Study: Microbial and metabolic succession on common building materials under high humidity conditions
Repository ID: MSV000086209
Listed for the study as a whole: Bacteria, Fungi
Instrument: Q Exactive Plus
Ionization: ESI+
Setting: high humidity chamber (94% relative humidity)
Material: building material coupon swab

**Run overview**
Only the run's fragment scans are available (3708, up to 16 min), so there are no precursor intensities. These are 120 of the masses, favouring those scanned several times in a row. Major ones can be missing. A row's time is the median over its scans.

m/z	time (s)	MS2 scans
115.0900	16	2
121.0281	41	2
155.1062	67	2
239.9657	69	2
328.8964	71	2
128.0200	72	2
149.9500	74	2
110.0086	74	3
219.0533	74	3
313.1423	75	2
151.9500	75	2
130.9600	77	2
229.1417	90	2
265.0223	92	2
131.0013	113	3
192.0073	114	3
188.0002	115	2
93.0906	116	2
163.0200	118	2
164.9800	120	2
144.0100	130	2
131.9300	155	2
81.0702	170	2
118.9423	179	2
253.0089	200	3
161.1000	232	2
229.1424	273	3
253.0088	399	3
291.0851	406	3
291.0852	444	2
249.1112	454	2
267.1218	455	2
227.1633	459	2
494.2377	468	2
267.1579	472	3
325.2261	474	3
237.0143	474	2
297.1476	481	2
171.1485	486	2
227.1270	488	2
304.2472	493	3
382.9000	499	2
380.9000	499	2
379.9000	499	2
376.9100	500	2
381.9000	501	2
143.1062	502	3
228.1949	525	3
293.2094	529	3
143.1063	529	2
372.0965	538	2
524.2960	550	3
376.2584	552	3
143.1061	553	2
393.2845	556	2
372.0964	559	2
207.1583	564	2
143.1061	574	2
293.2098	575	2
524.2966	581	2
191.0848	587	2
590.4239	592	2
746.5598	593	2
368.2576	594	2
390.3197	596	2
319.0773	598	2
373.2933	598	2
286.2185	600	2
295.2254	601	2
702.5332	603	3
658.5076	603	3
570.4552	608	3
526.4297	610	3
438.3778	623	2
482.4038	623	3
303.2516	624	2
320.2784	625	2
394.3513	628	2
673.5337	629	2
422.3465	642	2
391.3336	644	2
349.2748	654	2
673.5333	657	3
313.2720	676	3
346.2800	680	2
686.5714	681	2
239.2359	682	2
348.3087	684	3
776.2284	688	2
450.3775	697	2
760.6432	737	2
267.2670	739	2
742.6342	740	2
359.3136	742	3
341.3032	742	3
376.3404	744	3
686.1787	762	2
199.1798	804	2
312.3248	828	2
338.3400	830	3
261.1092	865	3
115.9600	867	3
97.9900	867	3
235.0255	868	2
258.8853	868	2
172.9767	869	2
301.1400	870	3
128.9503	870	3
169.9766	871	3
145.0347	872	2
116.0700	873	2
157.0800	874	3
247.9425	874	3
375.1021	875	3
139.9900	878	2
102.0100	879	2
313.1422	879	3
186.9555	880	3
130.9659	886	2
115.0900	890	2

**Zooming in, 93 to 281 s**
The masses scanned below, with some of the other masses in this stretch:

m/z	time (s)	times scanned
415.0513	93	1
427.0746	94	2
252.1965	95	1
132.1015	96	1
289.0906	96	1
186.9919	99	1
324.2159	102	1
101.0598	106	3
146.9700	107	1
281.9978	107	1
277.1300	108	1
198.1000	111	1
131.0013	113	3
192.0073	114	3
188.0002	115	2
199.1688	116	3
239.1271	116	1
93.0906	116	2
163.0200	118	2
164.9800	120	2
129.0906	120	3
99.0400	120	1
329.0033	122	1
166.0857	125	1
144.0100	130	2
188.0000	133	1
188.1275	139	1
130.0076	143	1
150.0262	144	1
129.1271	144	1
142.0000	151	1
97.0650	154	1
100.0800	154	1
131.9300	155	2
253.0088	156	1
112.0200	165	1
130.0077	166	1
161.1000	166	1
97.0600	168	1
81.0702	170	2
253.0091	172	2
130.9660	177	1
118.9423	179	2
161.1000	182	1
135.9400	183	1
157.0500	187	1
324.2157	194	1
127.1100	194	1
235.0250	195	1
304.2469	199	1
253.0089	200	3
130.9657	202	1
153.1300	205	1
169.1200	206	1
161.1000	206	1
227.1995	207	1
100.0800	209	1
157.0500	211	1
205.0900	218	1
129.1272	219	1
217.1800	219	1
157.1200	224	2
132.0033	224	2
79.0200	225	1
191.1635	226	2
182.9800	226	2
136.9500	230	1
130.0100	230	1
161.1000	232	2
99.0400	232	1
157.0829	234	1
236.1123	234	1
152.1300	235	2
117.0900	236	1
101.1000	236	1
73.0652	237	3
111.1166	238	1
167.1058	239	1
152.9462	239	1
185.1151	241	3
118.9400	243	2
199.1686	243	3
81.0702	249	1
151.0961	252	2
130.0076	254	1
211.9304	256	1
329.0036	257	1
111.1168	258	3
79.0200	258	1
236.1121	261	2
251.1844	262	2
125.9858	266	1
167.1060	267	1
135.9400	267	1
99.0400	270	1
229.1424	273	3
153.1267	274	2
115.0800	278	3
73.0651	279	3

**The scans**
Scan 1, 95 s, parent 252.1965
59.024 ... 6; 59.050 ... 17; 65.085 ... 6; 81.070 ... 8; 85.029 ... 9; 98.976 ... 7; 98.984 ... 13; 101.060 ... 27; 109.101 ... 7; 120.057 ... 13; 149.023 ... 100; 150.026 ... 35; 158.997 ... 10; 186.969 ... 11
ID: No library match. No formula scored well. By mass alone: 109.101 C8H13+, 85.029 C4H5O2+, 81.070 C6H9+, 59.050 C3H7O+.

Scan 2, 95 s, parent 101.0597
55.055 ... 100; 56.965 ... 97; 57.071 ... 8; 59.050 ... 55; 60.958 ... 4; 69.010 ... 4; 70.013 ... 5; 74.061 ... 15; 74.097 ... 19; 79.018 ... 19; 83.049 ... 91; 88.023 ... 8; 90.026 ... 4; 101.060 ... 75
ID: C5H9O2+; most likely C5H8O2 as [M+H]+. No structure assigned.
Ranked candidates for C5H8O2 [M+H]+: Acetylacetone, CC(=O)CC(C)=O: 0.35; 4-Oxopentanal, CC(=O)CCC=O: 0.10; Glutaraldehyde, O=CCCCC=O: 0.09; something else: 0.46
Peaks: m/z 55.055 C4H7+ (CH2O2 lost); m/z 57.071 C4H9+ (CO2 lost); m/z 59.050 C3H7O+ (C2H2O lost); m/z 83.049 C5H7O+ (H2O lost); m/z 101.060 C5H9O2+ (precursor)

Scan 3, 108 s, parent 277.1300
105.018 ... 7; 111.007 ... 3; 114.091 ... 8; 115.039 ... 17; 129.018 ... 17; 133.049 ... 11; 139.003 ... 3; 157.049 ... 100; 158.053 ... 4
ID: C12H20O7, seen as [M+H]+; assigned to Triethyl citrate, CCOC(=O)CC(O)(CC(=O)OCC)C(=O)OCC. Class: Carboxylic acids and derivatives.
Ranked candidates for C12H20O7 [M+H]+: Triethyl citrate, CCOC(=O)CC(O)(CC(=O)OCC)C(=O)OCC: 0.94; something else: 0.06
Peaks: m/z 105.018 C3H5O4+; m/z 115.039 C5H7O3+; m/z 129.018 C5H5O4+; m/z 133.049 C5H9O4+; m/z 157.049 C7H9O4+

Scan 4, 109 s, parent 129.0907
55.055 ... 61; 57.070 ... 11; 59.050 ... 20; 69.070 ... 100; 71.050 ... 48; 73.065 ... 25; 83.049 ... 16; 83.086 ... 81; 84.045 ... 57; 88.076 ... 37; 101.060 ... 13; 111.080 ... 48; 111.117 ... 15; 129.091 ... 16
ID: C7H13O2+; most likely C7H12O2 as [M+H]+. No structure assigned.
Peaks: m/z 55.055 C4H7+ (C3H6O2 lost); m/z 57.070 C4H9+ (C3H4O2 lost); m/z 59.050 C3H7O+ (C4H6O lost); m/z 69.070 C5H9+ (C2H4O2 lost); m/z 71.050 C4H7O+ (C3H6O lost); m/z 73.065 C4H9O+ (C3H4O lost); m/z 83.049 C5H7O+ (C2H6O lost); m/z 83.086 C6H11+ (CH2O2 lost); m/z 101.060 C5H9O2+ (C2H4 lost); m/z 111.080 C7H11O+ (H2O lost); m/z 129.091 C7H13O2+ (precursor)

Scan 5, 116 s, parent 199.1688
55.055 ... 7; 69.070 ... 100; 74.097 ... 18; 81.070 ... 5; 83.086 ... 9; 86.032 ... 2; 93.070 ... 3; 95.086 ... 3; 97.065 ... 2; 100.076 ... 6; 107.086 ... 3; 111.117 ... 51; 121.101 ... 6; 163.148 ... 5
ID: The ion is C12H23O2+.
Peaks: m/z 55.055 C4H7+; m/z 69.070 C5H9+; m/z 81.070 C6H9+; m/z 83.086 C6H11+; m/z 111.117 C8H15+ (C4H8O2 lost); m/z 121.101 C9H13+; m/z 163.148 C12H19+ (2 H2O lost)

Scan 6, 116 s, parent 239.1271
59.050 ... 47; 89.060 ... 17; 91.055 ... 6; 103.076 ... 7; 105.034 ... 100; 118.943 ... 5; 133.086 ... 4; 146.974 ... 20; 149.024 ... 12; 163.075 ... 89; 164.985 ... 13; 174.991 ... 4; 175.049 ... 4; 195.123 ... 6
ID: C13H19O4+; most likely C13H18O4 as [M+H]+. No structure assigned.
Ranked candidates for C13H18O4 [M+H]+: 2-[2-(2-methoxyethoxy)ethoxy]-1-phenylethanone, COCCOCCOCC(=O)c1ccccc1: 0.14; 1-(2-hydroxypropoxy)propan-2-yl benzoate, CC(O)COCC(C)OC(=O)c1ccccc1: 0.09; something else: 0.77
Peaks: m/z 59.050 C3H7O+; m/z 89.060 C4H9O2+; m/z 91.055 C7H7+; m/z 103.076 C5H11O2+; m/z 105.034 C7H5O+; m/z 133.086 C6H13O3+; m/z 163.075 C10H11O2+ (C3H8O2 lost)

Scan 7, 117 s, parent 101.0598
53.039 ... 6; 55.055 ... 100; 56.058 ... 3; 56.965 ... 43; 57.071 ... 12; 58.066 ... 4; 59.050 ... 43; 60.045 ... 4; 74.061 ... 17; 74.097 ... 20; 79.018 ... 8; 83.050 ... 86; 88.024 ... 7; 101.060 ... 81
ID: C5H9O2+; most likely C5H8O2 as [M+H]+. No structure assigned.
Ranked candidates for C5H8O2 [M+H]+: Acetylacetone, CC(=O)CC(C)=O: 0.35; 4-Oxopentanal, CC(=O)CCC=O: 0.10; Glutaraldehyde, O=CCCCC=O: 0.09; something else: 0.46
Peaks: m/z 53.039 C4H5+ (CH4O2 lost); m/z 55.055 C4H7+ (CH2O2 lost); m/z 57.071 C4H9+ (CO2 lost); m/z 59.050 C3H7O+ (C2H2O lost); m/z 83.050 C5H7O+ (H2O lost); m/z 101.060 C5H9O2+ (precursor)

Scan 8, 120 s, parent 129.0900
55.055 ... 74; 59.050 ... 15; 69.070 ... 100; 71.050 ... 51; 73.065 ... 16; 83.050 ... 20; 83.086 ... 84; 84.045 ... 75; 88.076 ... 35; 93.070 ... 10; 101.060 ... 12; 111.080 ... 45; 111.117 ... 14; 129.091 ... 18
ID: C7H13O2+; most likely C7H12O2 as [M+H]+. No structure assigned.
Peaks: m/z 55.055 C4H7+ (C3H6O2 lost); m/z 59.050 C3H7O+ (C4H6O lost); m/z 69.070 C5H9+ (C2H4O2 lost); m/z 71.050 C4H7O+ (C3H6O lost); m/z 73.065 C4H9O+ (C3H4O lost); m/z 83.050 C5H7O+ (C2H6O lost); m/z 83.086 C6H11+ (CH2O2 lost); m/z 93.070 C7H9+ (2 H2O lost); m/z 101.060 C5H9O2+ (C2H4 lost); m/z 111.080 C7H11O+ (H2O lost); m/z 129.091 C7H13O2+ (precursor)

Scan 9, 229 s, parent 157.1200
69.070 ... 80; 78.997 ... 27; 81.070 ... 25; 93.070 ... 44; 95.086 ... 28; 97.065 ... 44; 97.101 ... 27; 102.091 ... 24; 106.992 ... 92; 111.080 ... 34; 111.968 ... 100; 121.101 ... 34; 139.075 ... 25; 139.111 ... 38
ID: The ion is C9H17O2+.
Peaks: m/z 69.070 C5H9+ (C4H8O2 lost); m/z 81.070 C6H9+ (C3H8O2 lost); m/z 93.070 C7H9+; m/z 95.086 C7H11+ (C2H6O2 lost); m/z 97.065 C6H9O+ (C3H8O lost); m/z 97.101 C7H13+ (C2H4O2 lost); m/z 111.080 C7H11O+ (C2H6O lost); m/z 121.101 C9H13+ (2 H2O lost); m/z 139.111 C9H15O+ (H2O lost)

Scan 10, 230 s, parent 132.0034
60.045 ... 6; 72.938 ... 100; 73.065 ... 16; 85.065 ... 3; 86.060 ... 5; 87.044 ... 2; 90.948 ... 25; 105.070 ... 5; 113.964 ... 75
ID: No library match. No formula scored well.

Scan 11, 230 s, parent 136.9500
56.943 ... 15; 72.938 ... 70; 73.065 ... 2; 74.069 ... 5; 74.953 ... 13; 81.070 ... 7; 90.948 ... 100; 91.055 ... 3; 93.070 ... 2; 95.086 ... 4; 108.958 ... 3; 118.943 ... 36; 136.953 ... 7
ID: Reads as inorganic or metal-containing ion.

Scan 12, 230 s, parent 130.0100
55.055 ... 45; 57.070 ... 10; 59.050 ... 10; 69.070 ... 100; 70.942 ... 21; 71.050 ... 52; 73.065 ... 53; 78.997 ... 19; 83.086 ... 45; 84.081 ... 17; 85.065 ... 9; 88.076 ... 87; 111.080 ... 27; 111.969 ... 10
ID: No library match. No formula scored well.

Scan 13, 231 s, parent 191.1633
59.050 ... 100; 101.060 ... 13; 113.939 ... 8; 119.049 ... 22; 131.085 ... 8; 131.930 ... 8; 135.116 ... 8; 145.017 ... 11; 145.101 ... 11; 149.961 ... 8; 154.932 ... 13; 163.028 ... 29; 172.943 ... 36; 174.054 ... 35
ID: Best ion formula, uncertain: C10H23O3+. Some main peaks are unassigned, so the spectrum may be mixed.

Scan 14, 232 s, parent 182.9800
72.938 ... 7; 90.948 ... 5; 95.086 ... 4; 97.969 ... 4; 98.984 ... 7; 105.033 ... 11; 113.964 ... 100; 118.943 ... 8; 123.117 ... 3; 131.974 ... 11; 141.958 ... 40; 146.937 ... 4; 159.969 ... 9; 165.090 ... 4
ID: Reads as inorganic or metal-containing ion.

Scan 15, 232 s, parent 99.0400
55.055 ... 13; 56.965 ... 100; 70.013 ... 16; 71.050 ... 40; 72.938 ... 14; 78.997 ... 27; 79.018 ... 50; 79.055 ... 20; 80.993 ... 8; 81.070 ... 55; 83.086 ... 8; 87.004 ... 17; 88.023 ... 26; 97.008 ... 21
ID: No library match. No formula scored well.

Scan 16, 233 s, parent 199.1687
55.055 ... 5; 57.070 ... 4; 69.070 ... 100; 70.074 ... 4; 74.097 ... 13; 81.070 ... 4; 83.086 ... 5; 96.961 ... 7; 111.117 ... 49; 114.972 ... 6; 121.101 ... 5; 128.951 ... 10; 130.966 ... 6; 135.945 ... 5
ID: C12H23O2+; most likely C12H22O2 as [M+H]+. No structure assigned.
Peaks: m/z 55.055 C4H7+; m/z 69.070 C5H9+; m/z 83.086 C6H11+; m/z 111.117 C8H15+ (C4H8O2 lost); m/z 121.101 C9H13+

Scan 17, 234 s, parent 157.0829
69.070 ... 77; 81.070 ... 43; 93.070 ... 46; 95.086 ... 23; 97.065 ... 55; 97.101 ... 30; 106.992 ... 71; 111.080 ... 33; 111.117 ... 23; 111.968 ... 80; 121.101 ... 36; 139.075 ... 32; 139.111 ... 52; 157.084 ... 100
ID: Best ion formula, uncertain: C6H14NaO3+. A better scan would help confirm this. Some main peaks are unassigned, so the spectrum may be mixed.

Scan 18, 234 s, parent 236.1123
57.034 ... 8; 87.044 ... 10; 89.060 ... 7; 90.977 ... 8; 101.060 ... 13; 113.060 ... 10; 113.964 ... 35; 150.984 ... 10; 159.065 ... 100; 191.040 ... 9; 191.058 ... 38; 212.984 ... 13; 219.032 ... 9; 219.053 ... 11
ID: Tentatively triacetin, CC(=O)OCC(COC(C)=O)OC(C)=O (C9H14O6, [M+NH4]+).
Ranked candidates for C9H14O6 [M+NH4]+: triacetin, CC(=O)OCC(COC(C)=O)OC(C)=O: 0.54; 1,1-diacetyloxypropan-2-yl acetate, CC(=O)OC(C)C(OC(C)=O)OC(C)=O: 0.07; something else: 0.39
Peaks: m/z 57.034 C3H5O+; m/z 87.044 C4H7O2+; m/z 89.060 C4H9O2+; m/z 101.060 C5H9O2+; m/z 113.060 C6H9O2+; m/z 159.065 C7H11O4+ (C2H7NO2 lost)

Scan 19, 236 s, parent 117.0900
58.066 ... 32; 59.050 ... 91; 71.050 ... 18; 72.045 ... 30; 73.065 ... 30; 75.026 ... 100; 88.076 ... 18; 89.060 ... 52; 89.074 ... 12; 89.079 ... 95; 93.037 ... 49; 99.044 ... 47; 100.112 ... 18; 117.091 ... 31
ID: The ion is C6H13O2+. Some main peaks are unassigned, so the spectrum may be mixed.

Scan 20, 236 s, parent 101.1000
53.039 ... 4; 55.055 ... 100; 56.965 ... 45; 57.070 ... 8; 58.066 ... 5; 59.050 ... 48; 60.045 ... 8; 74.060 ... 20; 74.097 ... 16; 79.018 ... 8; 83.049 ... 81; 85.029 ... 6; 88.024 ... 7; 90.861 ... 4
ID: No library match. No formula scored well.

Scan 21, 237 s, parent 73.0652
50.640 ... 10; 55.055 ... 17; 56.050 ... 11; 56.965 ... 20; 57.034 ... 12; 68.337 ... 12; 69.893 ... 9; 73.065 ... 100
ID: The ion is C4H9O+. A better scan would help confirm this.

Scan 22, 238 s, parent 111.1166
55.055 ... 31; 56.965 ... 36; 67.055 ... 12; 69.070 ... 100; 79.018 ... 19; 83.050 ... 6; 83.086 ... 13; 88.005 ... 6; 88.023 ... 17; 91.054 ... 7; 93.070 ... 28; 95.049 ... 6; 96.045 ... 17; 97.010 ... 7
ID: The ion is C8H15+. A better scan would help confirm this.
Peaks: m/z 55.055 C4H7+ (C4H8 lost); m/z 67.055 C5H7+ (C3H8 lost); m/z 69.070 C5H9+ (C3H6 lost); m/z 83.086 C6H11+ (C2H4 lost)

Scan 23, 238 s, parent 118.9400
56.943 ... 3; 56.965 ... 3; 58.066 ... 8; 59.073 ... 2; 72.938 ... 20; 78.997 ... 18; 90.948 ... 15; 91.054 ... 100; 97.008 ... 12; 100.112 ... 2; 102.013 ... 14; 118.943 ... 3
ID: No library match. No formula scored well.

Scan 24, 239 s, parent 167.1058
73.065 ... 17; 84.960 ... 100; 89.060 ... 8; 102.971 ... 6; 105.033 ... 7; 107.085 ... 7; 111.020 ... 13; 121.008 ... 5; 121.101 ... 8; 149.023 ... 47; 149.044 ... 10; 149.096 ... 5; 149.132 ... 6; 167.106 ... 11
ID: C10H15O2+; most likely C10H14O2 as [M+H]+. No structure assigned. Some main peaks are unassigned, so the spectrum may be mixed.

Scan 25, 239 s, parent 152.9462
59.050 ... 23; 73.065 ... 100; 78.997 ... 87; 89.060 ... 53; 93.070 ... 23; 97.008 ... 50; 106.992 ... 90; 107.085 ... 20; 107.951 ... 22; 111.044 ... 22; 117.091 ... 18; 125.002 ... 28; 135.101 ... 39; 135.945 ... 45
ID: Reads as inorganic or metal-containing ion. A better scan would help confirm this.

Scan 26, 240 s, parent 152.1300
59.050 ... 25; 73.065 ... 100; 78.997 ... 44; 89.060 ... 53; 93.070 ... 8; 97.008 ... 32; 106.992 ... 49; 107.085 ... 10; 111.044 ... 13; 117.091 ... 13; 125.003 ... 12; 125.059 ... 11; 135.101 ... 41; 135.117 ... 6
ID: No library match. No formula scored well. By mass alone: 107.085 C8H11+, 93.070 C7H9+.

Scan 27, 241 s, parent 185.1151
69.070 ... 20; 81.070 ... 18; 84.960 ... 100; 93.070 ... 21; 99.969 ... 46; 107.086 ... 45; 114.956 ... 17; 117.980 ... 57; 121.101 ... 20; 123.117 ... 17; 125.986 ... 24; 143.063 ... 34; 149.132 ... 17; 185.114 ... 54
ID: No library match. No formula scored well.

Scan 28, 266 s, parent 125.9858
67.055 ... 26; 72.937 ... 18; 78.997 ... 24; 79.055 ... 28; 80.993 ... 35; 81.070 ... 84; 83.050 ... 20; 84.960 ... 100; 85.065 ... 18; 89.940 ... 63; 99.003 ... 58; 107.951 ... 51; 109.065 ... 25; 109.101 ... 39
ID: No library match. No formula scored well.

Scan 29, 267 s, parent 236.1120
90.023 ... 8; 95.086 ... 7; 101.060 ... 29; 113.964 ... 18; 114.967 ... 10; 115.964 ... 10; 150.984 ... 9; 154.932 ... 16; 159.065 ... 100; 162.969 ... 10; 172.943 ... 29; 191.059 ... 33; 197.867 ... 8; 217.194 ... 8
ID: Tentatively triacetin, CC(=O)OCC(COC(C)=O)OC(C)=O (C9H14O6, [M+NH4]+).
Ranked candidates for C9H14O6 [M+NH4]+: triacetin, CC(=O)OCC(COC(C)=O)OC(C)=O: 0.55; 1,1-diacetyloxypropan-2-yl acetate, CC(=O)OC(C)C(OC(C)=O)OC(C)=O: 0.07; something else: 0.38
Peaks: m/z 95.086 C7H11+; m/z 101.060 C5H9O2+; m/z 159.065 C7H11O4+ (C2H7NO2 lost)

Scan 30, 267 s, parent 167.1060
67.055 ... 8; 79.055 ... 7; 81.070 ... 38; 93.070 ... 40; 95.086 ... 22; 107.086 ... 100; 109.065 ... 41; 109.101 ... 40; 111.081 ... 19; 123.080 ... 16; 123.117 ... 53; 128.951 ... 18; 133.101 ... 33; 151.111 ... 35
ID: C10H15O2+; most likely C10H14O2 as [M+H]+. No structure assigned.
Ranked candidates for C10H14O2 [M+H]+: Nepetalactone, CC1=COC(=O)C2C(C)CCC12: 0.07; Wine lactone, CC1=CC2OC(=O)C(C)C2CC1: 0.04; something else: 0.89
Peaks: m/z 67.055 C5H7+; m/z 79.055 C6H7+ (C4H8O2 lost); m/z 81.070 C6H9+ (C4H6O2 lost); m/z 93.070 C7H9+ (C3H6O2 lost); m/z 95.086 C7H11+ (C3H4O2 lost); m/z 107.086 C8H11+ (C2H4O2 lost); m/z 109.065 C7H9O+ (C3H6O lost); m/z 109.101 C8H13+ (C2H2O2 lost); m/z 111.081 C7H11O+ (C3H4O lost); m/z 123.080 C8H11O+ (C2H4O lost); m/z 123.117 C9H15+ (CO2 lost)

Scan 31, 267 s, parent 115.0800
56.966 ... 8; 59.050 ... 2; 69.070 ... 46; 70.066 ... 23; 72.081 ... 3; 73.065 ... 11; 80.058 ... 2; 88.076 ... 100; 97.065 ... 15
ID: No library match. No formula scored well.

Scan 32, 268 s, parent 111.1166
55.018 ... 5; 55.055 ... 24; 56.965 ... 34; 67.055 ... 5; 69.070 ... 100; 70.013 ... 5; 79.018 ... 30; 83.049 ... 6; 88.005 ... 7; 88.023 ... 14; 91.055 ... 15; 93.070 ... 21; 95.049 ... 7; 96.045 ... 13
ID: The ion is C8H15+. A better scan would help confirm this.

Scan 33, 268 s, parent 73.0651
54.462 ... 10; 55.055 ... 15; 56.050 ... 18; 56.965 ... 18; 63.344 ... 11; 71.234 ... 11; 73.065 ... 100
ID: The ion is C4H9O+. A better scan would help confirm this.

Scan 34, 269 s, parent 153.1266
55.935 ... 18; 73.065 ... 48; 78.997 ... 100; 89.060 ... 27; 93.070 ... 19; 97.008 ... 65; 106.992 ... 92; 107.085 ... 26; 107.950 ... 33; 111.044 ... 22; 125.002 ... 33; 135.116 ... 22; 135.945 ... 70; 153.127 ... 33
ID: C10H17O+; most likely C10H16O as [M+H]+. No structure assigned. Some main peaks are unassigned, so the spectrum may be mixed.

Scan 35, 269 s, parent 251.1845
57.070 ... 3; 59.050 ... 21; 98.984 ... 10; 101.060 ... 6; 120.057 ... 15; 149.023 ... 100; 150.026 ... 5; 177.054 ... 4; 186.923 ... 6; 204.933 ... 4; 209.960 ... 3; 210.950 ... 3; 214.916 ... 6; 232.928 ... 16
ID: Best ion formula, uncertain: C12H27O5+. The call may need more than this one scan. Some main peaks are unassigned, so the spectrum may be mixed.

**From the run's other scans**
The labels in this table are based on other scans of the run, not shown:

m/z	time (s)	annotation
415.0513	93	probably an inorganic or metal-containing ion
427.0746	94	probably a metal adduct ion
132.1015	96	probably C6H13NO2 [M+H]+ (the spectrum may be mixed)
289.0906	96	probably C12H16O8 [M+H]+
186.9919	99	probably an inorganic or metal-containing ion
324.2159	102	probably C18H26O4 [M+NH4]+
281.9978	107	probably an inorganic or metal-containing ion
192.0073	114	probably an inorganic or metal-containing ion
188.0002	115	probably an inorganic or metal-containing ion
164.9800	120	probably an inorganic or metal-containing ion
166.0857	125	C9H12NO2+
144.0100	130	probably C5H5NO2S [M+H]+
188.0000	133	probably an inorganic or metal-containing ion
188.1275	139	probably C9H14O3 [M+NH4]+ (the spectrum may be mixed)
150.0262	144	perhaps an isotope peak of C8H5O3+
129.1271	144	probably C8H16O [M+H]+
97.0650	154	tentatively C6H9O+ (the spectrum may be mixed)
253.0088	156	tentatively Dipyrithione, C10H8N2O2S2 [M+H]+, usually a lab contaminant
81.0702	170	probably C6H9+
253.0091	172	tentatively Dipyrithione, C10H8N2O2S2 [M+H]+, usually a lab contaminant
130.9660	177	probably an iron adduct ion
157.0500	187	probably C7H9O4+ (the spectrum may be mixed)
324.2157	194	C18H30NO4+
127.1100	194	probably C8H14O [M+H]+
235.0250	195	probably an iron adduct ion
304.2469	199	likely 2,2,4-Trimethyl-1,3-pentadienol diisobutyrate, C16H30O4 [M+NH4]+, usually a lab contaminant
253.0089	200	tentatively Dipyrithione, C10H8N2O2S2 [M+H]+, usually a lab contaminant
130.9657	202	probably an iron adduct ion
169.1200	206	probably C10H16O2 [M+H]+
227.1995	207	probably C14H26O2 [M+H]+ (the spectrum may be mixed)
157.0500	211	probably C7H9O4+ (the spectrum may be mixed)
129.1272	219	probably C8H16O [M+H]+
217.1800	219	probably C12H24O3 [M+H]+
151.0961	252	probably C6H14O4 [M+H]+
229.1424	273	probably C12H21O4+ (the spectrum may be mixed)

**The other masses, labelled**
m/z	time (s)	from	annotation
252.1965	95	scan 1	unknown
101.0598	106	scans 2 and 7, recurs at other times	probably C5H8O2 [M+H]+ (perhaps background, or a peak's tail)
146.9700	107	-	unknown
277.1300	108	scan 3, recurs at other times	Triethyl citrate, C12H20O7 [M+H]+, usually a lab contaminant (perhaps background, or a peak's tail)
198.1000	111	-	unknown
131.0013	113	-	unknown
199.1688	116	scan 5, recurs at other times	C12H23O2+ (perhaps background, or a peak's tail)
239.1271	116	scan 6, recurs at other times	probably C13H18O4 [M+H]+ (perhaps background, or a peak's tail)
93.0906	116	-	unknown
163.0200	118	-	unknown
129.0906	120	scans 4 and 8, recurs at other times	probably C7H12O2 [M+H]+ (perhaps background, or a peak's tail)
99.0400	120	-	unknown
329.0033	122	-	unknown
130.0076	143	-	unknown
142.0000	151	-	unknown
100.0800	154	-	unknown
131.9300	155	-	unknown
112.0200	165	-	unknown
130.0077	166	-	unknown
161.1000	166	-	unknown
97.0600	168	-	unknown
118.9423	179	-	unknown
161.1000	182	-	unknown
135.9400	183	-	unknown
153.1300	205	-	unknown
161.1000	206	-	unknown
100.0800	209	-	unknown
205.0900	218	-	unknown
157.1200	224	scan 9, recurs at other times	C9H17O2+ (perhaps background, or a peak's tail)
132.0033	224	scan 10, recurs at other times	unknown (perhaps background, or a peak's tail)
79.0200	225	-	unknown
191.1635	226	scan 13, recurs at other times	tentatively C10H23O3+ (the spectrum may be mixed) (perhaps background, or a peak's tail)
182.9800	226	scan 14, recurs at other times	probably an inorganic or metal-containing ion (perhaps background, or a peak's tail)
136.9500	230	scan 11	probably an inorganic or metal-containing ion
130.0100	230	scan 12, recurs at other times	unknown (perhaps background, or a peak's tail)
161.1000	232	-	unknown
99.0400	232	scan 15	unknown
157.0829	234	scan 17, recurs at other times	tentatively C6H14NaO3+ (the spectrum may be mixed) (perhaps background, or a peak's tail)
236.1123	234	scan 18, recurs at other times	tentatively triacetin, C9H14O6 [M+NH4]+ (perhaps background, or a peak's tail)
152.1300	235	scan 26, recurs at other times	unknown (perhaps background, or a peak's tail)
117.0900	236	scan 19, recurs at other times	probably C6H13O2+ (the spectrum may be mixed) (perhaps background, or a peak's tail)
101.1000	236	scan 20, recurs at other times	unknown (perhaps background, or a peak's tail)
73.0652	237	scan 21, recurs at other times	probably C4H9O+ (perhaps background, or a peak's tail)
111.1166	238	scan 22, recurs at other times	probably C8H15+ (perhaps background, or a peak's tail)
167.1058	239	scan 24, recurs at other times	probably C10H14O2 [M+H]+ (the spectrum may be mixed) (perhaps background, or a peak's tail)
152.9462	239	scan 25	probably an inorganic or metal-containing ion
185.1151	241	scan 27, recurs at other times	unknown (perhaps background, or a peak's tail)
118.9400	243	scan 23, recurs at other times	unknown (perhaps background, or a peak's tail)
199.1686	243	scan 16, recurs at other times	probably C12H22O2 [M+H]+ (perhaps background, or a peak's tail)
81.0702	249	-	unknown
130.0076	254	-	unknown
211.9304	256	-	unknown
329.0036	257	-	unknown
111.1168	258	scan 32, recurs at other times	probably C8H15+ (perhaps background, or a peak's tail)
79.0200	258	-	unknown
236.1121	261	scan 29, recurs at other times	tentatively triacetin, C9H14O6 [M+NH4]+ (perhaps background, or a peak's tail)
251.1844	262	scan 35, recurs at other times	tentatively C12H27O5+ (the spectrum may be mixed) (perhaps background, or a peak's tail)
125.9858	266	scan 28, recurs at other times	unknown (perhaps background, or a peak's tail)
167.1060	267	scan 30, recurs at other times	probably C10H14O2 [M+H]+ (perhaps background, or a peak's tail)
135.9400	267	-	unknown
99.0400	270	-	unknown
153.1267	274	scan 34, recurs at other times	probably C10H16O [M+H]+ (the spectrum may be mixed) (perhaps background, or a peak's tail)
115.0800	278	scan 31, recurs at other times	unknown (perhaps background, or a peak's tail)
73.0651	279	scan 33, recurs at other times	probably C4H9O+ (perhaps background, or a peak's tail)